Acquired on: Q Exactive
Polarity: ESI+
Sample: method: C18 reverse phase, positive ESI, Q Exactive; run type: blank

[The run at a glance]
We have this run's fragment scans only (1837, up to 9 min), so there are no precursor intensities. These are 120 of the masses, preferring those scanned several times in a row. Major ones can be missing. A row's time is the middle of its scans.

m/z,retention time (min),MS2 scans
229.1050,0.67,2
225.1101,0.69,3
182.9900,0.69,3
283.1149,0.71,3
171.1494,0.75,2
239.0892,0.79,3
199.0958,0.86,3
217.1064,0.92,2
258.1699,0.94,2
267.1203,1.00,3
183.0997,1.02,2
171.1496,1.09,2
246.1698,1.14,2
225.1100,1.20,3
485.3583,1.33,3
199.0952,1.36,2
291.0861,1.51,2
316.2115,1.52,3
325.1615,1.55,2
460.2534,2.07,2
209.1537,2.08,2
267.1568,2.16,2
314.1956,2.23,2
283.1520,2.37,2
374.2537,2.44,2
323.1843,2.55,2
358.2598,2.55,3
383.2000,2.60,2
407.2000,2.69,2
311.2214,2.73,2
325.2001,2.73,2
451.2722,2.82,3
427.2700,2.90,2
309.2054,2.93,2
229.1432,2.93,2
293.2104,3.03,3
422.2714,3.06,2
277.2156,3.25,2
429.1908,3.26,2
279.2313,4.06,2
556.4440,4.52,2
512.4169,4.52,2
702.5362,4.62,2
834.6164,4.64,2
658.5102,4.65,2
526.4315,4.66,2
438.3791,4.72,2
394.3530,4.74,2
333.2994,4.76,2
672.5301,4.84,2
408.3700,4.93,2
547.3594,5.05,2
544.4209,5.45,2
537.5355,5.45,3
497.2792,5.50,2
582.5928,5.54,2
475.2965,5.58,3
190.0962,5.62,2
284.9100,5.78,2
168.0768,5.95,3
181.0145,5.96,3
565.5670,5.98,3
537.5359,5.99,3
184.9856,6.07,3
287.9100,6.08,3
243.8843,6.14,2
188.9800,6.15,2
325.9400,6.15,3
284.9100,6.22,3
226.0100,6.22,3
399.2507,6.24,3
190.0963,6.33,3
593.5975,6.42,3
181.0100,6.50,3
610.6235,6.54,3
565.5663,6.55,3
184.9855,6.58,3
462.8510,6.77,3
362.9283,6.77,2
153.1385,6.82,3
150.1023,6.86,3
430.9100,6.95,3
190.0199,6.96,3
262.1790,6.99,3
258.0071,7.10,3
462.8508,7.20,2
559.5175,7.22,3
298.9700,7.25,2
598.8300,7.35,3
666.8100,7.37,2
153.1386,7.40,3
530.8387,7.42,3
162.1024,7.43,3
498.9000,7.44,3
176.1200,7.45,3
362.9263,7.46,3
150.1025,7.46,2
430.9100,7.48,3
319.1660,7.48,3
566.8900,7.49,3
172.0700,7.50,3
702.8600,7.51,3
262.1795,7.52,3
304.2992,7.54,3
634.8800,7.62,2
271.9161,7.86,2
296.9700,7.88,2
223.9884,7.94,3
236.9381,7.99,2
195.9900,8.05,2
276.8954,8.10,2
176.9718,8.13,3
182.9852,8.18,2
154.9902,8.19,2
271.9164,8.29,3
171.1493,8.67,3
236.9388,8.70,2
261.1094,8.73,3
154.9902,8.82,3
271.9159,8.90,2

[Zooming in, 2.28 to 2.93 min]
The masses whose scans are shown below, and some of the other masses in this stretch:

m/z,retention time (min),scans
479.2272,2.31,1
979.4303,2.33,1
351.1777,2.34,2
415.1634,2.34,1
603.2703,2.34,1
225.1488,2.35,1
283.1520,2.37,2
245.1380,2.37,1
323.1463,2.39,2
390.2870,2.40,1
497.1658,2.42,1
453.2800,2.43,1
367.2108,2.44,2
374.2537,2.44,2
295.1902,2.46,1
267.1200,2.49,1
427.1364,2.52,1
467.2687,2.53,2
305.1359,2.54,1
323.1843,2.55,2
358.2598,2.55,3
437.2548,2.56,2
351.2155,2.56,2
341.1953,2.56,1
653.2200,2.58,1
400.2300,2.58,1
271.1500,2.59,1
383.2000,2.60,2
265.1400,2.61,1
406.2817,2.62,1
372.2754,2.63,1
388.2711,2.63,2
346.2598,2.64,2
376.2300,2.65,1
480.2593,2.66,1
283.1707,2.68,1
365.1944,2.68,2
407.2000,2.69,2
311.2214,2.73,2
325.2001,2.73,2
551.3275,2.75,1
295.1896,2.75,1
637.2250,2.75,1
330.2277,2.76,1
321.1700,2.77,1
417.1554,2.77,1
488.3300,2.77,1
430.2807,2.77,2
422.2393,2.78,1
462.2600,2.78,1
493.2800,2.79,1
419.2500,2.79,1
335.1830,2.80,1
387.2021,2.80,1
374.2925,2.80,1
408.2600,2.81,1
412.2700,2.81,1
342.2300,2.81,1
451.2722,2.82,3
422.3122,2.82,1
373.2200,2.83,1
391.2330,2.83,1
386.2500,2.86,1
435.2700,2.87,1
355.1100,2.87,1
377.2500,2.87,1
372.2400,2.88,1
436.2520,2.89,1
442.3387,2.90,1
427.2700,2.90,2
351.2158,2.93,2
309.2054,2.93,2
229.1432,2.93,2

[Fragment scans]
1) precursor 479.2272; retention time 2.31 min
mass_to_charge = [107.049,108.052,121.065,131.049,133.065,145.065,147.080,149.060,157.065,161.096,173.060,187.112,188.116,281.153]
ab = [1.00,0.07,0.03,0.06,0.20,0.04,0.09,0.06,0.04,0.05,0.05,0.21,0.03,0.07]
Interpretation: Tentatively OCC1OC(OC(CCc2ccc(O)cc2)CC(O)CCc2ccc(O)cc2)C(O)C(O)C1O or a related isomer (C25H34O9, [M+H]+).
Fragment ions:
m/z 107.049 C7H7O+
m/z 131.049 C9H7O+
m/z 133.065 C9H9O+
m/z 147.080 C10H11O+
m/z 149.060 C9H9O2+
m/z 157.065 C11H9O+
m/z 161.096 C11H13O+
m/z 173.060 C11H9O2+
m/z 187.112 C13H15O+
m/z 281.153 C19H21O2+ (C6H14O7 lost)

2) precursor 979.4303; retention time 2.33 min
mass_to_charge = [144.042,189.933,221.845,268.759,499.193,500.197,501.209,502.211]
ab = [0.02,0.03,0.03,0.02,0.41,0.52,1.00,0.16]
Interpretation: Appears at about the same time as scan 1, and the two masses fit one molecule, C25H34O9, as [M+H]+ there and [2M+Na]+ here. So this ion is probably C50H68NaO18+.

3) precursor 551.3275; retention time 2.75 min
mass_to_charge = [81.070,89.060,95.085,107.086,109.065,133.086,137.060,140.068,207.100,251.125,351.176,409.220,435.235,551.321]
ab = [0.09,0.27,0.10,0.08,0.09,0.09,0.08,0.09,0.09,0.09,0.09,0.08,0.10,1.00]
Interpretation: Low-mass fragments fit 107.086 C8H11+, 95.085 C7H11+, 89.060 C4H9O2+, 81.070 C6H9+.

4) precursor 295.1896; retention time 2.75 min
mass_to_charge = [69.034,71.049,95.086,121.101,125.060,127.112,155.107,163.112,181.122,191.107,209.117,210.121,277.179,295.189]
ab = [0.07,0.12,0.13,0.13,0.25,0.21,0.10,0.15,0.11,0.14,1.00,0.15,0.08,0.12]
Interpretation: Likely formula C17H26O4 ([M+H]+, ion C17H27O4+).
Fragment ions:
m/z 69.034 C4H5O+
m/z 71.049 C4H7O+
m/z 95.086 C7H11+
m/z 121.101 C9H13+ (C8H14O4 lost)
m/z 125.060 C7H9O2+ (C10H18O2 lost)
m/z 127.112 C8H15O+ (C9H12O3 lost)
m/z 155.107 C9H15O2+ (C8H12O2 lost)
m/z 163.112 C11H15O+ (C6H12O3 lost)
m/z 181.122 C11H17O2+ (C6H10O2 lost)
m/z 191.107 C12H15O2+ (C5H12O2 lost)
m/z 209.117 C12H17O3+ (C5H10O lost)
m/z 277.179 C17H25O3+ (H2O lost)
m/z 295.189 precursor

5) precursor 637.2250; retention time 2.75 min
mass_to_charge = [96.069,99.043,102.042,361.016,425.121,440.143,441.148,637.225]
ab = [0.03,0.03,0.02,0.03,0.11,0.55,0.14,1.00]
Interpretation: Tentatively COc1ccc(C(O)C(CO)Oc2c(OC)cc(C3OCC4C(c5cc(OC)c(O)c(OC)c5)OCC34)cc2OC)cc1O or a related isomer (C32H38O12, [M+Na]+).
Fragment ions:
m/z 99.043 C5H7O2+
m/z 361.016 C14H10NaO10+
m/z 440.143 C22H25NaO8+•
m/z 637.225 precursor

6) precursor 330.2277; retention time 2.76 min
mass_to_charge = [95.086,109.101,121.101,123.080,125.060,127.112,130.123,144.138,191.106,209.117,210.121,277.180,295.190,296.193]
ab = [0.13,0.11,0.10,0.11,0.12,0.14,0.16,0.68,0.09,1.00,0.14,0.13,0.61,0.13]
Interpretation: The ion is C17H32NO5+.
Fragment ions:
m/z 95.086 C7H11+
m/z 109.101 C8H13+
m/z 121.101 C9H13+
m/z 123.080 C8H11O+
m/z 125.060 C7H9O2+
m/z 127.112 C8H15O+
m/z 277.180 C17H25O3+ (2 H2O + NH3 lost)
m/z 295.190 C17H27O4+ (H2O + NH3 lost)

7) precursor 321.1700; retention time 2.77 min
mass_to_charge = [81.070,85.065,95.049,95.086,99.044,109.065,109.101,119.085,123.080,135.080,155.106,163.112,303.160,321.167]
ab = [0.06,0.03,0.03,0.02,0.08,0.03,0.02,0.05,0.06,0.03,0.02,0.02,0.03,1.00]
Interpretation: Best ion formula, uncertain: C18H25O5+.
Fragment ions:
m/z 81.070 C6H9+
m/z 85.065 C5H9O+
m/z 95.049 C6H7O+
m/z 95.086 C7H11+
m/z 99.044 C5H7O2+
m/z 109.065 C7H9O+
m/z 109.101 C8H13+
m/z 119.085 C9H11+
m/z 123.080 C8H11O+ (C10H14O4 lost)
m/z 135.080 C9H11O+ (C9H14O4 lost)
m/z 155.106 C9H15O2+ (C9H10O3 lost)
m/z 163.112 C11H15O+ (C7H10O4 lost)
m/z 303.160 C18H23O4+ (H2O lost)
m/z 321.167 precursor

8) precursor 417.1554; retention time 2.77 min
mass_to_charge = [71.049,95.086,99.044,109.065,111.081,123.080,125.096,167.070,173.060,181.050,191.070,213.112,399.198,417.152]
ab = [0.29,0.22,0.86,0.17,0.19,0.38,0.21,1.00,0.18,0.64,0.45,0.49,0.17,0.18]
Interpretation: The ion is C22H25O8+. This scan alone may not settle the call.
Fragment ions:
m/z 71.049 C4H7O+
m/z 95.086 C7H11+
m/z 99.044 C5H7O2+
m/z 109.065 C7H9O+
m/z 111.081 C7H11O+
m/z 123.080 C8H11O+
m/z 125.096 C8H13O+
m/z 167.070 C9H11O3+
m/z 173.060 C11H9O2+
m/z 181.050 C9H9O4+
m/z 191.070 C11H11O3+
m/z 213.112 C11H17O4+
m/z 417.152 precursor

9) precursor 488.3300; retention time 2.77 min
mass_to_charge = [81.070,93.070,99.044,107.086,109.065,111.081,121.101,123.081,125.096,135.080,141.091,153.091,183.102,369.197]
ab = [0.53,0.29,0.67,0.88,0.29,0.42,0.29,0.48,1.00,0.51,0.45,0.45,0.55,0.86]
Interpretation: Low-mass fragments fit 121.101 C9H13+, 107.086 C8H11+, 93.070 C7H9+, 81.070 C6H9+. Ranked ion formulas (unconfirmed): C28H46N3O2S+, score 0.08.

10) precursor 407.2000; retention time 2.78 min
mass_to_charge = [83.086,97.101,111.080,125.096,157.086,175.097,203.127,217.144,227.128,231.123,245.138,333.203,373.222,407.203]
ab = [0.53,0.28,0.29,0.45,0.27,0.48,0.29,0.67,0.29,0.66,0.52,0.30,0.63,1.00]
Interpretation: Low-mass fragments fit 97.101 C7H13+, 83.086 C6H11+.

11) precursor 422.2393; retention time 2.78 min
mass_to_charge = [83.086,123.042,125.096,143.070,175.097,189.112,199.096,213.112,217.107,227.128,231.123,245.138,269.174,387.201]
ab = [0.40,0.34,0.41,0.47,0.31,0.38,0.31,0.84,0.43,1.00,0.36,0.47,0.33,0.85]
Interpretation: Best ion formula, uncertain: C19H36NO9+.
Fragment ions:
m/z 83.086 C6H11+
m/z 125.096 C8H13O+
m/z 143.070 C7H11O3+
m/z 175.097 C8H15O4+
m/z 189.112 C9H17O4+
m/z 199.096 C10H15O4+
m/z 213.112 C11H17O4+
m/z 217.107 C10H17O5+
m/z 227.128 C12H19O4+ (C7H17NO5 lost)
m/z 231.123 C11H19O5+ (C8H17NO4 lost)
m/z 245.138 C12H21O5+ (C7H15NO4 lost)
m/z 269.174 C15H25O4+ (C4H11NO5 lost)
m/z 387.201 C19H31O8+ (H2O + NH3 lost)

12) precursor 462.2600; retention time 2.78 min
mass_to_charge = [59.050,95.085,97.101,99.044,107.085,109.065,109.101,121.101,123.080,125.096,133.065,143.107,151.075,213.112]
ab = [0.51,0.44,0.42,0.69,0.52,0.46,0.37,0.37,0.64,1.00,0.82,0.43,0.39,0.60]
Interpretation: Best ion formula, uncertain: C22H37N3NaO6+. This spectrum alone may not be enough to confirm it.
Fragment ions:
m/z 59.050 C3H7O+
m/z 95.085 C7H11+
m/z 97.101 C7H13+
m/z 99.044 C5H7O2+
m/z 107.085 C8H11+
m/z 109.065 C7H9O+
m/z 109.101 C8H13+
m/z 121.101 C9H13+
m/z 123.080 C8H11O+
m/z 125.096 C8H13O+
m/z 133.065 C9H9O+
m/z 143.107 C8H15O2+
m/z 151.075 C9H11O2+
m/z 213.112 C11H17O4+

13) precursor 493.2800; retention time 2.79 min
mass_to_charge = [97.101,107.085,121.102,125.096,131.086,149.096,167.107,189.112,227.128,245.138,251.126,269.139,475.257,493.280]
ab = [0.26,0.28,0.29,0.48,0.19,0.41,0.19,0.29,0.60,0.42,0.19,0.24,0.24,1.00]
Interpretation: Low-mass fragments fit 131.086 C10H11+, 121.102 C9H13+, 107.085 C8H11+, 97.101 C7H13+. Ranked ion formulas (unconfirmed): C27H41O8+, score 0.39.

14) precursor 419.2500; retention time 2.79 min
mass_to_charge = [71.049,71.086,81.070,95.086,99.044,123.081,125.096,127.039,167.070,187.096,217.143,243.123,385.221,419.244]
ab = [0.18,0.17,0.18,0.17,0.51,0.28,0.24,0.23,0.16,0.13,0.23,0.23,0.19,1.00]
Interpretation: Low-mass fragments fit 95.086 C7H11+, 81.070 C6H9+, 71.086 C5H11+. Ranked ion formulas (unconfirmed): C18H35N4O7+, score 0.08.

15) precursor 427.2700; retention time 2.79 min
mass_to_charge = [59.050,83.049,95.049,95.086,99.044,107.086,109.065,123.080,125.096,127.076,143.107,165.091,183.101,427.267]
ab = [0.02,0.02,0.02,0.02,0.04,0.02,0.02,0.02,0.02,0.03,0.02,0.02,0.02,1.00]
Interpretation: Low-mass fragments fit 107.086 C8H11+, 95.086 C7H11+, 59.050 C3H7O+.

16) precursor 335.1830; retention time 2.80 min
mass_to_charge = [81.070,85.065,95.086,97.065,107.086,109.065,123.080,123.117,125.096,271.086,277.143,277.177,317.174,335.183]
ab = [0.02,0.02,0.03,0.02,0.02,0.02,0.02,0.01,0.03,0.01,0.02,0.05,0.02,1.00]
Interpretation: Best ion formula, uncertain: C17H28NaO5+. This scan alone may not settle the call.
Fragment ions:
m/z 81.070 C6H9+
m/z 85.065 C5H9O+
m/z 95.086 C7H11+
m/z 97.065 C6H9O+
m/z 107.086 C8H11+
m/z 109.065 C7H9O+
m/z 123.080 C8H11O+
m/z 123.117 C9H15+
m/z 125.096 C8H13O+
m/z 277.177 C15H26NaO3+ (C2H2O2 lost)
m/z 317.174 C17H26NaO4+ (H2O lost)
m/z 335.183 precursor

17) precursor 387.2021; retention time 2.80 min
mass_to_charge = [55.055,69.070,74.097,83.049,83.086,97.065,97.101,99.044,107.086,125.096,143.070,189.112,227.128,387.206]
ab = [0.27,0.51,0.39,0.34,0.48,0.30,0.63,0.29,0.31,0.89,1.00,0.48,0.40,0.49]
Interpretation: Likely formula C19H30O8 ([M+H]+, ion C19H31O8+). This scan alone may not settle the call.
Fragment ions:
m/z 55.055 C4H7+
m/z 69.070 C5H9+
m/z 83.049 C5H7O+
m/z 83.086 C6H11+
m/z 97.065 C6H9O+
m/z 97.101 C7H13+
m/z 99.044 C5H7O2+
m/z 107.086 C8H11+
m/z 125.096 C8H13O+
m/z 143.070 C7H11O3+
m/z 189.112 C9H17O4+ (C10H14O4 lost)
m/z 227.128 C12H19O4+ (C7H12O4 lost)

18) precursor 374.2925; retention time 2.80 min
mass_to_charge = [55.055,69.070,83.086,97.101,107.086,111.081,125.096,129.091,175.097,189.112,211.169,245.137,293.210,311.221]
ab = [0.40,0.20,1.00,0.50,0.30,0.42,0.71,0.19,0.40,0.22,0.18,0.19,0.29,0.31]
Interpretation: Likely formula C20H36O5 ([M+NH4]+, ion C20H40NO5+).
Fragment ions:
m/z 55.055 C4H7+
m/z 69.070 C5H9+
m/z 83.086 C6H11+
m/z 97.101 C7H13+
m/z 107.086 C8H11+
m/z 111.081 C7H11O+
m/z 125.096 C8H13O+
m/z 129.091 C7H13O2+
m/z 175.097 C8H15O4+ (C12H25NO lost)
m/z 189.112 C9H17O4+ (C11H23NO lost)
m/z 211.169 C13H23O2+ (C7H17NO3 lost)
m/z 245.137 C12H21O5+ (C8H19N lost)
m/z 293.210 C18H29O3+
m/z 311.221 C18H31O4+

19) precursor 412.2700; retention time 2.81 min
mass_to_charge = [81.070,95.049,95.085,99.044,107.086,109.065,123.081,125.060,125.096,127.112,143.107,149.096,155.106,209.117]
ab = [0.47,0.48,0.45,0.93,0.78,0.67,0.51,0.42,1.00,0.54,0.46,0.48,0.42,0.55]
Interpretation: Ranked ion formulas (unconfirmed): C22H38NO6+, score 0.70. If C22H38NO6+: peaks explained: 209.117 C12H17O3+, 155.106 C9H15O2+, 149.096 C10H13O+, 143.107 C8H15O2+, 127.112 C8H15O+, 125.096 C8H13O+, 125.060 C7H9O2+, 123.081 C8H11O+, 109.065 C7H9O+, 107.086 C8H11+, 99.044 C5H7O2+, 95.085 C7H11+, 95.049 C6H7O+, 81.070 C6H9+.

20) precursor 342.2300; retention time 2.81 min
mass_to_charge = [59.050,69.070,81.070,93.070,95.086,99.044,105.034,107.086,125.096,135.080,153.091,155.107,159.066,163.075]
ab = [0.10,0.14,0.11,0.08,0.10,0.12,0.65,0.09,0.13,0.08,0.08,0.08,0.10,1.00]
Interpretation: Low-mass fragments fit 107.086 C8H11+, 95.086 C7H11+, 93.070 C7H9+, 81.070 C6H9+, 69.070 C5H9+, 59.050 C3H7O+.

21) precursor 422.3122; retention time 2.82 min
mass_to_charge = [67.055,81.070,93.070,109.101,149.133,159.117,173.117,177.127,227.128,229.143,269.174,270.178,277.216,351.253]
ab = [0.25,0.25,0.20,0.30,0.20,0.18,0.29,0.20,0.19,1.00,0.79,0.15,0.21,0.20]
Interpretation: Probably MG 18:1;O3, C21H40O7, as [M+NH4]+.
Fragment ions:
m/z 67.055 C5H7+
m/z 81.070 C6H9+
m/z 93.070 C7H9+
m/z 109.101 C8H13+
m/z 149.133 C11H17+
m/z 159.117 C12H15+
m/z 173.117 C9H17O3+
m/z 177.127 C12H17O+
m/z 227.128 C12H19O4+
m/z 229.143 C12H21O4+
m/z 277.216 C18H29O2+
m/z 351.253 C21H35O4+

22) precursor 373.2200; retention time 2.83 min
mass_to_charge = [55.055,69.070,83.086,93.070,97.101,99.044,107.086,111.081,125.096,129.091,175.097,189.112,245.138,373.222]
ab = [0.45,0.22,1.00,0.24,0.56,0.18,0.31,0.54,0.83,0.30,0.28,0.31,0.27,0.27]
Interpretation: Likely formula C19H32O7 ([M+H]+, ion C19H33O7+).
Fragment ions:
m/z 55.055 C4H7+
m/z 69.070 C5H9+
m/z 83.086 C6H11+
m/z 93.070 C7H9+
m/z 97.101 C7H13+
m/z 99.044 C5H7O2+
m/z 107.086 C8H11+
m/z 111.081 C7H11O+
m/z 125.096 C8H13O+
m/z 129.091 C7H13O2+
m/z 175.097 C8H15O4+ (C11H18O3 lost)
m/z 189.112 C9H17O4+ (C10H16O3 lost)
m/z 245.138 C12H21O5+ (C7H12O2 lost)
m/z 373.222 precursor

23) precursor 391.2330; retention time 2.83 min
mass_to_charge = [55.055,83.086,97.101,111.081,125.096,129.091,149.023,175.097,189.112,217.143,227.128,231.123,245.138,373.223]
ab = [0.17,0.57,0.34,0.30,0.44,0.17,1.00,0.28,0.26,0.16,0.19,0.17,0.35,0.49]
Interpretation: Best ion formula, uncertain: C19H35O8+.
Fragment ions:
m/z 55.055 C4H7+
m/z 83.086 C6H11+
m/z 97.101 C7H13+
m/z 111.081 C7H11O+
m/z 125.096 C8H13O+
m/z 129.091 C7H13O2+
m/z 149.023 C8H5O3+
m/z 175.097 C8H15O4+
m/z 189.112 C9H17O4+
m/z 217.143 C11H21O4+ (C8H14O4 lost)
m/z 227.128 C12H19O4+ (C7H16O4 lost)
m/z 231.123 C11H19O5+ (C8H16O3 lost)
m/z 245.138 C12H21O5+ (C7H14O3 lost)
m/z 373.223 C19H33O7+ (H2O lost)

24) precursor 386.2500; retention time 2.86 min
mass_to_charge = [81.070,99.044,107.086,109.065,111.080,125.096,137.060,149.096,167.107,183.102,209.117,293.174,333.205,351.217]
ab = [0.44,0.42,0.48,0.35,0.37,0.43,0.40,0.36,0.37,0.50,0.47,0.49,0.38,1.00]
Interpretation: Likely formula C20H32O6 ([M+NH4]+, ion C20H36NO6+).
Fragment ions:
m/z 81.070 C6H9+
m/z 99.044 C5H7O2+
m/z 107.086 C8H11+
m/z 109.065 C7H9O+
m/z 111.080 C7H11O+
m/z 125.096 C8H13O+
m/z 137.060 C8H9O2+
m/z 149.096 C10H13O+
m/z 167.107 C10H15O2+
m/z 183.102 C10H15O3+
m/z 209.117 C12H17O3+ (C8H19NO3 lost)
m/z 293.174 C17H25O4+
m/z 333.205 C20H29O4+ (2 H2O + NH3 lost)
m/z 351.217 C20H31O5+ (H2O + NH3 lost)

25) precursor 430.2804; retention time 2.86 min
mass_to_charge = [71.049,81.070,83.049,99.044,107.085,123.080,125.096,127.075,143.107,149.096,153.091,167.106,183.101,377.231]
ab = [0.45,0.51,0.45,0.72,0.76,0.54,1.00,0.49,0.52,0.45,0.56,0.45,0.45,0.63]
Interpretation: Likely formula C22H36O7 ([M+NH4]+, ion C22H40NO7+).
Fragment ions:
m/z 71.049 C4H7O+
m/z 81.070 C6H9+
m/z 83.049 C5H7O+
m/z 99.044 C5H7O2+
m/z 107.085 C8H11+
m/z 123.080 C8H11O+
m/z 125.096 C8H13O+
m/z 127.075 C7H11O2+
m/z 143.107 C8H15O2+
m/z 149.096 C10H13O+
m/z 153.091 C9H13O2+
m/z 167.106 C10H15O2+
m/z 183.101 C10H15O3+
m/z 377.231 C22H33O5+ (2 H2O + NH3 lost)

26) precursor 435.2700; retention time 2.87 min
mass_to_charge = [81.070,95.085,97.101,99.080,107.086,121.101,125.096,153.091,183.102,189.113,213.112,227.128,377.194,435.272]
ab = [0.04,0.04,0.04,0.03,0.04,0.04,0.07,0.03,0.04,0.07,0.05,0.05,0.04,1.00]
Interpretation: Low-mass fragments fit 121.101 C9H13+, 107.086 C8H11+, 97.101 C7H13+, 95.085 C7H11+, 81.070 C6H9+. Ranked ion formulas (unconfirmed): C20H39N2O8+, score 0.14.

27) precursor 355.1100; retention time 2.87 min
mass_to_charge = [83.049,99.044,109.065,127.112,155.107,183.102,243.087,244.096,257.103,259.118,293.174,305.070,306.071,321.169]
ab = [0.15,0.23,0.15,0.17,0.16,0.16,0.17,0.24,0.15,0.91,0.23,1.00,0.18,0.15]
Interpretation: Low-mass fragments fit 155.107 C9H15O2+.

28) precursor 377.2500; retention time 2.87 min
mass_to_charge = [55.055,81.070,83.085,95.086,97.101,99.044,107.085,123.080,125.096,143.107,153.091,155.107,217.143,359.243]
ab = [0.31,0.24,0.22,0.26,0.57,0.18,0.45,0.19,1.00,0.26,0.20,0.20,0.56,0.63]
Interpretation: Best ion formula, uncertain: C19H37O7+.
Fragment ions:
m/z 55.055 C4H7+
m/z 81.070 C6H9+
m/z 83.085 C6H11+
m/z 95.086 C7H11+
m/z 97.101 C7H13+
m/z 99.044 C5H7O2+
m/z 107.085 C8H11+
m/z 123.080 C8H11O+
m/z 125.096 C8H13O+
m/z 143.107 C8H15O2+
m/z 153.091 C9H13O2+
m/z 155.107 C9H15O2+
m/z 217.143 C11H21O4+ (C8H16O3 lost)
m/z 359.243 C19H35O6+ (H2O lost)

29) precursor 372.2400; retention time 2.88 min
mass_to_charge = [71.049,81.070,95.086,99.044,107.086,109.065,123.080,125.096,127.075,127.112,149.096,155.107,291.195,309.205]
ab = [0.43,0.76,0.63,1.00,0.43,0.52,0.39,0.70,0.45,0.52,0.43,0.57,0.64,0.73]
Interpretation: Best ion formula, uncertain: C19H34NO6+.
Fragment ions:
m/z 71.049 C4H7O+
m/z 81.070 C6H9+
m/z 95.086 C7H11+
m/z 99.044 C5H7O2+
m/z 107.086 C8H11+
m/z 109.065 C7H9O+
m/z 123.080 C8H11O+
m/z 125.096 C8H13O+
m/z 127.075 C7H11O2+
m/z 127.112 C8H15O+
m/z 149.096 C10H13O+
m/z 155.107 C9H15O2+
m/z 291.195 C18H27O3+
m/z 309.205 C18H29O4+ (CH5NO2 lost)

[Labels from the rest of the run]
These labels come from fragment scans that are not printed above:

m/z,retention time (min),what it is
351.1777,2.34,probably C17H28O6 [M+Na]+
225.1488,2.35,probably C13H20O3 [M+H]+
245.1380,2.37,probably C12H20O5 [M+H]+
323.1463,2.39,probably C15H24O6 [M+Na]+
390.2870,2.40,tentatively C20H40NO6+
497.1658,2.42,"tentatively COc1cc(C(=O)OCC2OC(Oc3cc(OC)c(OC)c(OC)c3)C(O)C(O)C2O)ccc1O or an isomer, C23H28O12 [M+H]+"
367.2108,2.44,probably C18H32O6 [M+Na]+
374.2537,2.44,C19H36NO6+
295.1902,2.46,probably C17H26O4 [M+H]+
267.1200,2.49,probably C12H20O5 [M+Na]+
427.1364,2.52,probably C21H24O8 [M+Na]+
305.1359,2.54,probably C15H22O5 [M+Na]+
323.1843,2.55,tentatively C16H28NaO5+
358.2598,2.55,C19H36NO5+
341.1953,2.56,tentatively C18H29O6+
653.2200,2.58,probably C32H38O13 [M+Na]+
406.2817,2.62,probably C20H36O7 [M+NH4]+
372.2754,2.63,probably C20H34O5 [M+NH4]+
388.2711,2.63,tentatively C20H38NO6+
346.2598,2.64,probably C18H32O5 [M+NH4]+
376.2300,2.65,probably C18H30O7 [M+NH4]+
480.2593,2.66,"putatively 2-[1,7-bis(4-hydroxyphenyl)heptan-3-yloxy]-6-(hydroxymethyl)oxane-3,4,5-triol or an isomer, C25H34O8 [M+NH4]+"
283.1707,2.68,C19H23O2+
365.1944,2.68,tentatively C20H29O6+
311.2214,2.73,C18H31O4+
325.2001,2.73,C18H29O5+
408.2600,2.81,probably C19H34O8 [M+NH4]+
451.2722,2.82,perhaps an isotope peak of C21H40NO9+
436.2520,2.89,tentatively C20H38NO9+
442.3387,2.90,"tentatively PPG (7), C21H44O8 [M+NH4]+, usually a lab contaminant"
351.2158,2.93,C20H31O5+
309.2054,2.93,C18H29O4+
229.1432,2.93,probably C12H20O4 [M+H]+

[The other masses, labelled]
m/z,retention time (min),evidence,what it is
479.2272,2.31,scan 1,"tentatively OCC1OC(OC(CCc2ccc(O)cc2)CC(O)CCc2ccc(O)cc2)C(O)C(O)C1O or an isomer, C25H34O9 [M+H]+"
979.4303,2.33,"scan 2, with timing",probably [2M+Na]+ of the molecule that gives 479.2272 (C25H34O9)
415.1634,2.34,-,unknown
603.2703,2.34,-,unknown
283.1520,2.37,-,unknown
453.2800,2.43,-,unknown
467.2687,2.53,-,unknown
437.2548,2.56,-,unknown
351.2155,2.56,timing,probably [M+Na]+ of the molecule that gives 346.2598 (C18H32O5)
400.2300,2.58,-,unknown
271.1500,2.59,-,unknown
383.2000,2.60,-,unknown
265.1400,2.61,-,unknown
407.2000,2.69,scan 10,unknown
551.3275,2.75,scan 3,unknown
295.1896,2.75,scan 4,probably C17H26O4 [M+H]+
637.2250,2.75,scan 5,"tentatively COc1ccc(C(O)C(CO)Oc2c(OC)cc(C3OCC4C(c5cc(OC)c(O)c(OC)c5)OCC34)cc2OC)cc1O or an isomer, C32H38O12 [M+Na]+"
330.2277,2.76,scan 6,C17H32NO5+
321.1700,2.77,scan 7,tentatively C18H25O5+
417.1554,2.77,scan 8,probably C22H25O8+
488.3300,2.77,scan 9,unknown
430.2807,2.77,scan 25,probably C22H36O7 [M+NH4]+
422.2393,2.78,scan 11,tentatively C19H36NO9+
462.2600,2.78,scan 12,tentatively C22H37N3NaO6+
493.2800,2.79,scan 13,unknown
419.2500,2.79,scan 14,unknown
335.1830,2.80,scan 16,tentatively C17H28NaO5+
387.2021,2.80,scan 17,probably C19H30O8 [M+H]+
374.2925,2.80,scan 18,probably C20H36O5 [M+NH4]+
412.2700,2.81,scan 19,unknown
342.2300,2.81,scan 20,unknown
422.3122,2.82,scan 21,"likely MG 18:1;O3, C21H40O7 [M+NH4]+"
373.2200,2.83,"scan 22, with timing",probably [M+H-H2O]+ of the molecule that gives 408.2600 (C19H34O8)
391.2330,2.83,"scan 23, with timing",probably [M+H]+ of the molecule that gives 408.2600 (C19H34O8)
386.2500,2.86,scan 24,probably C20H32O6 [M+NH4]+
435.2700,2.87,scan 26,unknown
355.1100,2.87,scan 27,unknown
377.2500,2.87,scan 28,tentatively C19H37O7+
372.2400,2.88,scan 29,tentatively C19H34NO6+
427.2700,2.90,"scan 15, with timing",probably [M+Na]+ of the molecule that gives 422.3122 (likely MG 18:1;O3)

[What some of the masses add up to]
- At 2.31 min, 2 masses probably come from one molecule, tentatively OCC1OC(OC(CCc2ccc(O)cc2)CC(O)CCc2ccc(O)cc2)C(O)C(O)C1O or an isomer (C25H34O9): 479.2272 [M+H]+ and 979.4303 [2M+Na]+.
- At 2.64 min, 2 masses probably come from one molecule, C18H32O5: 346.2598 [M+NH4]+ and 351.2155 [M+Na]+.
- At 2.81 min, 3 masses probably come from one molecule, C19H34O8: 408.2600 [M+NH4]+, 391.2330 [M+H]+ and 373.2200 [M+H-H2O]+.
- At 2.82 min, 2 masses probably come from one molecule, likely MG 18:1;O3 (C21H40O7): 422.3122 [M+NH4]+ and 427.2700 [M+Na]+.